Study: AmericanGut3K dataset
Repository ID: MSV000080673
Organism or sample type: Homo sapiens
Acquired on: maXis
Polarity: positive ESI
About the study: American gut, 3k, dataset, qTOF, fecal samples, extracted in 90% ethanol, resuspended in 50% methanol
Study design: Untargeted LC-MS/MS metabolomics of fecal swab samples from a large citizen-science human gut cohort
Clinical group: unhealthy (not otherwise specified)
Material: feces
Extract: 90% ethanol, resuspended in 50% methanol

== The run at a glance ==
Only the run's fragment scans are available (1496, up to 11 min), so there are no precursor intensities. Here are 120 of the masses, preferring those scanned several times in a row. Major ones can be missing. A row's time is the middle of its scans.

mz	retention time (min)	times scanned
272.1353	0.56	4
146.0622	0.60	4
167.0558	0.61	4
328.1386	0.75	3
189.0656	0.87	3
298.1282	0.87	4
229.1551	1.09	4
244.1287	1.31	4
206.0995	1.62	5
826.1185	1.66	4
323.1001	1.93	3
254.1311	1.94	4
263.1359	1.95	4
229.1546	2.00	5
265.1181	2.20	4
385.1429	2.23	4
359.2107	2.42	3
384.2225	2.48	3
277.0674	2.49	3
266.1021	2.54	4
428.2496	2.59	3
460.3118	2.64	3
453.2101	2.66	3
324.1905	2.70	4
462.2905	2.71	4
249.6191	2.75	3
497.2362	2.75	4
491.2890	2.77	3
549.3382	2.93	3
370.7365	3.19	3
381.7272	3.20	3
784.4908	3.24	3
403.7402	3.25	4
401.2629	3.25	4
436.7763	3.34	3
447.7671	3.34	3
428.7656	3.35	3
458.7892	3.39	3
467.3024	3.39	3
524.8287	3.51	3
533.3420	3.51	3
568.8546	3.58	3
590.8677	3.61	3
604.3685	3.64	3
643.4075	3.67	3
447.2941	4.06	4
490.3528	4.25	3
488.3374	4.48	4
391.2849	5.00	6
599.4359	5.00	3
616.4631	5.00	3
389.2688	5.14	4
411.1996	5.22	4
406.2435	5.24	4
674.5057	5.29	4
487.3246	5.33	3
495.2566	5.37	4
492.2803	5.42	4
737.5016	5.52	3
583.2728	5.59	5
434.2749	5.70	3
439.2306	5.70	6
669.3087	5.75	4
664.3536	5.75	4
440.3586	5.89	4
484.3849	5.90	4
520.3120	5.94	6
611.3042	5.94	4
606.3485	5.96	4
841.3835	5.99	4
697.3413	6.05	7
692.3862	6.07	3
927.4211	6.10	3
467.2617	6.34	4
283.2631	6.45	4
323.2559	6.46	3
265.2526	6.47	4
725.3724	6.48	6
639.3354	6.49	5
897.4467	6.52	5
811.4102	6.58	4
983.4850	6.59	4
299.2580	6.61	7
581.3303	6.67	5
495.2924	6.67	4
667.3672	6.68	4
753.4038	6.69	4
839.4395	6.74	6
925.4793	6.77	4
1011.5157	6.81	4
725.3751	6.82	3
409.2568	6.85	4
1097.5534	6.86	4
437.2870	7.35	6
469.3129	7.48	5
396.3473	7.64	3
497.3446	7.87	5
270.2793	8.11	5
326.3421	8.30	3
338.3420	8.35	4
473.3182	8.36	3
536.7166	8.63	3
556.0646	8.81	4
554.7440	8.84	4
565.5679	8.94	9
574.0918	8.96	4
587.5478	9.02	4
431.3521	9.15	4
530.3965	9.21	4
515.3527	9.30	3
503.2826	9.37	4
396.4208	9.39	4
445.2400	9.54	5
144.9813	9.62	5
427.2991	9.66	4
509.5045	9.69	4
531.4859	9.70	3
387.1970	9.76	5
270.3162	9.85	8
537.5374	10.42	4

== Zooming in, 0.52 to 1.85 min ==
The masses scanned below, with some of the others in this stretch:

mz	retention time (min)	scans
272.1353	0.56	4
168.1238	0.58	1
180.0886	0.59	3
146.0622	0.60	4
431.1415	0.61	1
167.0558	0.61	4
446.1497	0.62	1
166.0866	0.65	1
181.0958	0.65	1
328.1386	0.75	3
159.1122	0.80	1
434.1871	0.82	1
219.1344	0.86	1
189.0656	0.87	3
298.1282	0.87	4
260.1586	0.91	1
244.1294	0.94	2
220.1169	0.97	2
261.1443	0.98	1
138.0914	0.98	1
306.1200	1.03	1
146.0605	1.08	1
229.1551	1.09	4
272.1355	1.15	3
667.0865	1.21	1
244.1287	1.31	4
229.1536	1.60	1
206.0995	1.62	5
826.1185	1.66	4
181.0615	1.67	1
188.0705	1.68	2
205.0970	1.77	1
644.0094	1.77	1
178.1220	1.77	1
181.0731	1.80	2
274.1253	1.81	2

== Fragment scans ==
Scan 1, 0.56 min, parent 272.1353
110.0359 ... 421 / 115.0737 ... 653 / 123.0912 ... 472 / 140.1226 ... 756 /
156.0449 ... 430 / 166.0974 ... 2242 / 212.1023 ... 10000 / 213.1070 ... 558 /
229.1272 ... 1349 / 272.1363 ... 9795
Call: Ion formula probably C10H18N5O4+. Confidence 0.50.
Peak assignments: 272.1363 C10H18N5O4+ (precursor); 229.1272 C9H17N4O3+; 212.1023 C9H14N3O3+; 166.0974 C8H12N3O+; 123.0912 C7H11N2+

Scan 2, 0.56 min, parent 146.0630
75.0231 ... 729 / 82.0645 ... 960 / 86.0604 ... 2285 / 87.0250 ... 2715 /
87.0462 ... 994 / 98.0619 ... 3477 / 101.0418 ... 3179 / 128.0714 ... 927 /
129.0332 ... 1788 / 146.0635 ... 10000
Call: Composition C6H12NOS+; not identified further. Confidence 0.95.
Peak assignments: 146.0635 C6H12NOS+ (precursor); 101.0418 C5H9S+; 87.0250 C4H7S+; 86.0604 C4H8NO+; 82.0645 C5H8N+

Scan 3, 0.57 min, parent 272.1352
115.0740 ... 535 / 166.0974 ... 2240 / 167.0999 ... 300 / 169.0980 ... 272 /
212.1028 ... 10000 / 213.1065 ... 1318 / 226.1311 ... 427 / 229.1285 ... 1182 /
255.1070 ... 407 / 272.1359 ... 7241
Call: Ion formula probably C10H18N5O4+. Confidence 0.50.
Peak assignments: 272.1359 C10H18N5O4+ (precursor); 255.1070 C10H15N4O4+; 229.1285 C9H17N4O3+; 212.1028 C9H14N3O3+; 166.0974 C8H12N3O+; 115.0740 C6H11O2+

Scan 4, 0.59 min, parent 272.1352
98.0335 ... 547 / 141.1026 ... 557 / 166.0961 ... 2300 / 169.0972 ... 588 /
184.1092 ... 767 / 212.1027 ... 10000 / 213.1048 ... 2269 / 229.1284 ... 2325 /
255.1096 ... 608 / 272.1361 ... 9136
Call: Ion formula probably C10H18N5O4+. Confidence 0.50.
Peak assignments: 272.1361 C10H18N5O4+ (precursor); 229.1284 C9H17N4O3+; 212.1027 C9H14N3O3+; 169.0972 C8H13N2O2+; 166.0961 C8H12N3O+; 141.1026 C7H13N2O+; 98.0335 C3H4N3O+

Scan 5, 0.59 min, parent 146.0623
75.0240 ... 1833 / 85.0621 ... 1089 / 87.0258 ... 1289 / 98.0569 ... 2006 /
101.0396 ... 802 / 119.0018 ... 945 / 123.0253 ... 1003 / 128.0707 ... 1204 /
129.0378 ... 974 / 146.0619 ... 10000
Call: Composition C6H12NOS+; not identified further. A better scan would help confirm this.

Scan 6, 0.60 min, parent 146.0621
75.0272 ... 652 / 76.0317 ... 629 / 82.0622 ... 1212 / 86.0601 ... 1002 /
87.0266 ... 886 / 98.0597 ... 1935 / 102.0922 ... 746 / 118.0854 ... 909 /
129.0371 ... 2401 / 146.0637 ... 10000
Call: Small ions: 86.0601 C4H8NO+.

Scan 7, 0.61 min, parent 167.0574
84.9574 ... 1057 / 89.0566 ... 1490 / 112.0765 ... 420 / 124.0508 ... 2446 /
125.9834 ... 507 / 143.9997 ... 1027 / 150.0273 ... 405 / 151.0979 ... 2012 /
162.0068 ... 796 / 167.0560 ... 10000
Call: Ion formula probably C6H7N4O2+. A better scan would help confirm this.

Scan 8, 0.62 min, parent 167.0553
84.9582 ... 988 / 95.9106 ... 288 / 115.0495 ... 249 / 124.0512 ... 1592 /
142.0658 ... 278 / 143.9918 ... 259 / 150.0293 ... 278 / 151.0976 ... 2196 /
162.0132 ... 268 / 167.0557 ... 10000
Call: Ion formula probably C6H7N4O2+. A better scan would help confirm this.

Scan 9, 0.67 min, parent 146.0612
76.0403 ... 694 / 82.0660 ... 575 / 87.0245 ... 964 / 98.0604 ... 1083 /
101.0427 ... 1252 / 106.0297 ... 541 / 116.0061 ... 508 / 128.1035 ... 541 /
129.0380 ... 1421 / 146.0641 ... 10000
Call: Unknown.

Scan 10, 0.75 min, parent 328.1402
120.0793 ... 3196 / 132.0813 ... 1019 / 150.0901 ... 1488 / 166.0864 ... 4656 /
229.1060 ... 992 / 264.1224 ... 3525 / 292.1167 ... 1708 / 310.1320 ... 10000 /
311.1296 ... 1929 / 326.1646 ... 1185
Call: Ion C15H22NO7+, likely [M+H]+ of C15H21NO7; structure open. Confidence 0.80.
Peak assignments: 292.1167 C15H18NO5+; 264.1224 C14H18NO4+; 229.1060 C11H17O5+; 166.0864 C9H12NO2+; 150.0901 C9H12NO+; 132.0813 C9H10N+; 120.0793 C8H10N+

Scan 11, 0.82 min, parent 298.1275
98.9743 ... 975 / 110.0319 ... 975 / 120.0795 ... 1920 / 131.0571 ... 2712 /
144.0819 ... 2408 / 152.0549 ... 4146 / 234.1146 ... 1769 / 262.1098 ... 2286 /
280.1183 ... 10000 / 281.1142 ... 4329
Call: Ion formula probably C14H20NO6+. Confidence 0.69.
Possible structures for C14H19NO6 [M+H]+ (probability): COc1ccc(C=NC2C(O)OC(CO)C(O)C2O)cc1 0.21; none of these 0.79
Peak assignments: 280.1183 C14H18NO5+; 152.0549 C4H10NO5+; 120.0795 C8H10N+

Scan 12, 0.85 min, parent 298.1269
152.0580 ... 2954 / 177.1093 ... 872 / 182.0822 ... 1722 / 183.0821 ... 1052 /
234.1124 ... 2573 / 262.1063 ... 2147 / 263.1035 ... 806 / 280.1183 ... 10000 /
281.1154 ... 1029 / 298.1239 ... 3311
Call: Ion C14H20NO6+, likely [M+H]+ of C14H19NO6; structure open. A better scan would help confirm this. Confidence 0.84.
Possible structures for C14H19NO6 [M+H]+ (probability): O=C(O)C(Cc1ccccc1)NCC(=O)C(O)C(O)CO 0.16; O=C(O)C(Cc1ccccc1)NCC1(O)OCC(O)C1O 0.07; none of these 0.77
Peak assignments: 298.1239 C14H20NO6+ (precursor); 280.1183 C14H18NO5+; 262.1063 C14H16NO4+; 234.1124 C13H16NO3+

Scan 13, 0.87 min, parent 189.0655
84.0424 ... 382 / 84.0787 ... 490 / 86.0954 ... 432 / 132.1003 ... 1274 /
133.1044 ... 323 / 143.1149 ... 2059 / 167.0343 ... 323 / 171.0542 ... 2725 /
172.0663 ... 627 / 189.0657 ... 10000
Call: Ion C10H9N2O2+, likely [M+H]+ of C10H8N2O2; structure open.

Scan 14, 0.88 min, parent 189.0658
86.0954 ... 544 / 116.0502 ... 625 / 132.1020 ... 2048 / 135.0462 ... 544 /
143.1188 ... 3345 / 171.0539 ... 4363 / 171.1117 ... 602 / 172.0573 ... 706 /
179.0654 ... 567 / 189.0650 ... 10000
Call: Ion C10H9N2O2+, likely [M+H]+ of C10H8N2O2; structure open.

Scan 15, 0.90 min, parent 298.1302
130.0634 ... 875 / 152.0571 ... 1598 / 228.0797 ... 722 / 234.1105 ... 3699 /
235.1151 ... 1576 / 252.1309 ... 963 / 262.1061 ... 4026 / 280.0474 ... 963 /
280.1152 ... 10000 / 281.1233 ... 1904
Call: Ion C14H20NO6+, likely [M+H]+ of C14H19NO6; structure open. Confidence 0.88. Likely class: Carboxylic acids and derivatives. A better scan would help confirm this.
Possible structures for C14H19NO6 [M+H]+ (probability): O=C(O)C(Cc1ccccc1)NCC(=O)C(O)C(O)CO 0.11; none of these 0.89
Peak assignments: 281.1233 C14H19NO5+•; 280.1152 C14H18NO5+; 262.1061 C14H16NO4+; 234.1105 C13H16NO3+

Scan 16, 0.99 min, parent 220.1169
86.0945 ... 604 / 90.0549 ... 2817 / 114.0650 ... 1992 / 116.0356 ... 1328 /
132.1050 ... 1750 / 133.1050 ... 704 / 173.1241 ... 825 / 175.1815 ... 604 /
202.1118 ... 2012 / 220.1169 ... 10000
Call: Ion formula probably C9H18NO5+.

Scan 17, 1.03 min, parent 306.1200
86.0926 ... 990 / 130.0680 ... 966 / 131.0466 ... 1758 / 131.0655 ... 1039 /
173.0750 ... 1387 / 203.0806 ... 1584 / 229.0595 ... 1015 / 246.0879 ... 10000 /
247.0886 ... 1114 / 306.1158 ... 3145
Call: Unassigned.

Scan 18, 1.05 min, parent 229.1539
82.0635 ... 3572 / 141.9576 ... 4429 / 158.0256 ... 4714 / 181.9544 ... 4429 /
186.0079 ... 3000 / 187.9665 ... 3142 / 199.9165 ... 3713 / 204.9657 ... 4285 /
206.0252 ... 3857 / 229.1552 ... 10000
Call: Ion formula probably C11H21N2O3+. A better scan would help confirm this. Some main peaks are unassigned, so the spectrum may be mixed.

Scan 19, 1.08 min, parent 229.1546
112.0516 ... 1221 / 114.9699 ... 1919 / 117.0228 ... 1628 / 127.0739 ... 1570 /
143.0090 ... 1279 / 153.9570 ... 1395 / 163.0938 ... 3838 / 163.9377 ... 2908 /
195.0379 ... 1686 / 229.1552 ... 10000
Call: Ion formula probably C11H21N2O3+. A better scan would help confirm this. Some main peaks are unassigned, so the spectrum may be mixed.

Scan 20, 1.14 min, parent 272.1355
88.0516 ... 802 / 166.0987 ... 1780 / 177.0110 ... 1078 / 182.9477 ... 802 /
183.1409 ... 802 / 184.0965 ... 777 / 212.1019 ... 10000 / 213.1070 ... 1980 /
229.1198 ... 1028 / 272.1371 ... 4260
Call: Not annotated.

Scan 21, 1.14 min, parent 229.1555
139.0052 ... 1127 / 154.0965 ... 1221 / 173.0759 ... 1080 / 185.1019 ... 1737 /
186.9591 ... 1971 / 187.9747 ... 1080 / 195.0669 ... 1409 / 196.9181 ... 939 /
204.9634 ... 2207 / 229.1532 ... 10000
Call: Ion formula probably C11H21N2O3+. A better scan would help confirm this. Some main peaks are unassigned, so the spectrum may be mixed.

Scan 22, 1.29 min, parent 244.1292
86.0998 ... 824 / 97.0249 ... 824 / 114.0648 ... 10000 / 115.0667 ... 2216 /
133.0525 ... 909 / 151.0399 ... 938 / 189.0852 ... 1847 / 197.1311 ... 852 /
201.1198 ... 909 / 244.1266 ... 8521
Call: Ion formula probably C10H18N3O4+. Another ion of the same compound would help confirm this. Confidence 0.55.
Peak assignments: 244.1266 C10H18N3O4+ (precursor); 189.0852 C7H13N2O4+; 114.0648 C4H8N3O+

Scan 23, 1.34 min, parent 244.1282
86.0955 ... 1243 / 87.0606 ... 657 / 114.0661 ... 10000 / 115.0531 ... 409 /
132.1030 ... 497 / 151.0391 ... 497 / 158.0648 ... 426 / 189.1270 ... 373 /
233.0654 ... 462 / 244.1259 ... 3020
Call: Small ions: 86.0955 C5H12N+. Formula candidates: C10H18N3O4+ 0.09.

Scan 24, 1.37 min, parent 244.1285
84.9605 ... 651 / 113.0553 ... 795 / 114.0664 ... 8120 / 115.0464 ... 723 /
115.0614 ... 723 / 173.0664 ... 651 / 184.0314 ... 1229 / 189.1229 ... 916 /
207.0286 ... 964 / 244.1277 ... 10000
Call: Formula candidates: C10H18N3O4+ 0.13.

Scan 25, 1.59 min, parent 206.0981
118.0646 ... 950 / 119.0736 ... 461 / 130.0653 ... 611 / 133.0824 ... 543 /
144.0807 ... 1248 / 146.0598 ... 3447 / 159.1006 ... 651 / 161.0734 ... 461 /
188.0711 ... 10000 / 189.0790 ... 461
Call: Small ions: 144.0807 C10H10N+, 130.0653 C9H8N+, 118.0646 C8H8N+.

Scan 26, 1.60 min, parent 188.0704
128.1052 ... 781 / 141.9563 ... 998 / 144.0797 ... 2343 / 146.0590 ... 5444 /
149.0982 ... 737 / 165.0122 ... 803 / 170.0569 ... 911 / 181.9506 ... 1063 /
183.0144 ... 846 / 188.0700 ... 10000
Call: Composition C11H10NO2+; not identified further.

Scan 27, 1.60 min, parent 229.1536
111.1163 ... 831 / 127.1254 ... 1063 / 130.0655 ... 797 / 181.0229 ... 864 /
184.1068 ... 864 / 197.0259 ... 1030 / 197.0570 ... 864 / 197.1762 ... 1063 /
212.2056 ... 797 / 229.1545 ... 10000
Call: Ion formula probably C11H21N2O3+. A better scan would help confirm this.

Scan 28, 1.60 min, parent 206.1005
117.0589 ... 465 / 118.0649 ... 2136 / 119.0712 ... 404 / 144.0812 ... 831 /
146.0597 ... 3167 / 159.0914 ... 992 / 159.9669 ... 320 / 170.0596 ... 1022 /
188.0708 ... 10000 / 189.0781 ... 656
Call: Likely Tryptophan, NC(Cc1c[nH]c2ccccc12)C(=O)O (C11H12N2O2, [M+H]+). What was isolated is the M+1 isotope of that ion. Confidence 0.79.

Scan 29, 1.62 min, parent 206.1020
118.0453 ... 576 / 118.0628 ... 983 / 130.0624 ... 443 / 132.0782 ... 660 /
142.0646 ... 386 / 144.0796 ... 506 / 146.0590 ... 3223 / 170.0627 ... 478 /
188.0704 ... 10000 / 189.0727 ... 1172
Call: Ion formula probably C8H16NO5+. Another ion of the same compound would help confirm this. Some main peaks are unassigned, so the spectrum may be mixed.

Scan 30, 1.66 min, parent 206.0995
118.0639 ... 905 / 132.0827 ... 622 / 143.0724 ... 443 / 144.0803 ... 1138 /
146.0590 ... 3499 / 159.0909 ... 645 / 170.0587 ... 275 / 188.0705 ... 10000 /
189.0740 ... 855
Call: [M+H]+ of C11H12N2O2; best candidate, uncertain: Tryptophan, NC(Cc1c[nH]c2ccccc12)C(=O)O. What was isolated is the M+1 isotope of that ion. Confidence 0.67.

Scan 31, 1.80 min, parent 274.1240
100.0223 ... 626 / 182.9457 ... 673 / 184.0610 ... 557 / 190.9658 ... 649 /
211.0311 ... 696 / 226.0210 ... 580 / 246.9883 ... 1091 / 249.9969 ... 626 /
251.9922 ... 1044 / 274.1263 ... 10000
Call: Ion formula probably C10H21NNaO6+. Another ion of the same compound would help confirm this.

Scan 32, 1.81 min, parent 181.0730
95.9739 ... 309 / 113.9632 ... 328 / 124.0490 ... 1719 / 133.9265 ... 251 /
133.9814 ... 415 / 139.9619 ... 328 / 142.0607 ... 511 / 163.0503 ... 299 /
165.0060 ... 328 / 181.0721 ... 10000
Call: Ion formula probably C7H9N4O2+.

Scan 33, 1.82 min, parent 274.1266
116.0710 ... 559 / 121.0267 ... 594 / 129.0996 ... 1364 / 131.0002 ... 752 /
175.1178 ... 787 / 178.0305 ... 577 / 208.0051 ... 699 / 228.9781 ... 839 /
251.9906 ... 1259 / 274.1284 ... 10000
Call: Small ions: 116.0710 C5H10NO2+.

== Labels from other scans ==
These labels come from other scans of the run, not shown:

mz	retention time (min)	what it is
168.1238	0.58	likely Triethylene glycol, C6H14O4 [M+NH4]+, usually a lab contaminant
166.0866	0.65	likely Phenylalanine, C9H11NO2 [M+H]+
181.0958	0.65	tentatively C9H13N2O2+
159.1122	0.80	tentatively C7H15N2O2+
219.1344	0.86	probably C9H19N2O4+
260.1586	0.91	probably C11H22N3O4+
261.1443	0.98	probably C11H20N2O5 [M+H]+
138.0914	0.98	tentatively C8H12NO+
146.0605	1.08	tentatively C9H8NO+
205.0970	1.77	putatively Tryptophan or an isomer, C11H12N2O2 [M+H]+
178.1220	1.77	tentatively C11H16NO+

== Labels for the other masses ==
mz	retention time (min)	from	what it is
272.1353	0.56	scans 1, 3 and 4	tentatively C10H18N5O4+
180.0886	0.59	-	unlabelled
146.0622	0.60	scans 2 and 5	C6H12NOS+
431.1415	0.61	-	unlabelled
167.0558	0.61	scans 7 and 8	tentatively C6H7N4O2+
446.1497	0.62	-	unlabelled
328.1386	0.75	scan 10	probably C15H21NO7 [M+H]+
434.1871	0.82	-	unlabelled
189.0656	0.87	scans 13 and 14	probably C10H8N2O2 [M+H]+
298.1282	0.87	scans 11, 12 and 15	probably C14H19NO6 [M+H]+
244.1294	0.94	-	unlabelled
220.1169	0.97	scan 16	tentatively C9H18NO5+
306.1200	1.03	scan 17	unlabelled
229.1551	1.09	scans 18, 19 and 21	tentatively C11H21N2O3+ (the spectrum may be mixed)
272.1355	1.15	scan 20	unlabelled
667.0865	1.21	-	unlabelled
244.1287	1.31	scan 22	tentatively C10H18N3O4+
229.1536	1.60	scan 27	tentatively C11H21N2O3+
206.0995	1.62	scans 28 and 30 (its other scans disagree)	perhaps an isotope peak of C11H13N2O2+
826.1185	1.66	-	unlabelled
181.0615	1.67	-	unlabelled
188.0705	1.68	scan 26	probably C11H10NO2+
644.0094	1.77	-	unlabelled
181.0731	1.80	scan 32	tentatively C7H9N4O2+
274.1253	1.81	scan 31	tentatively C10H21NNaO6+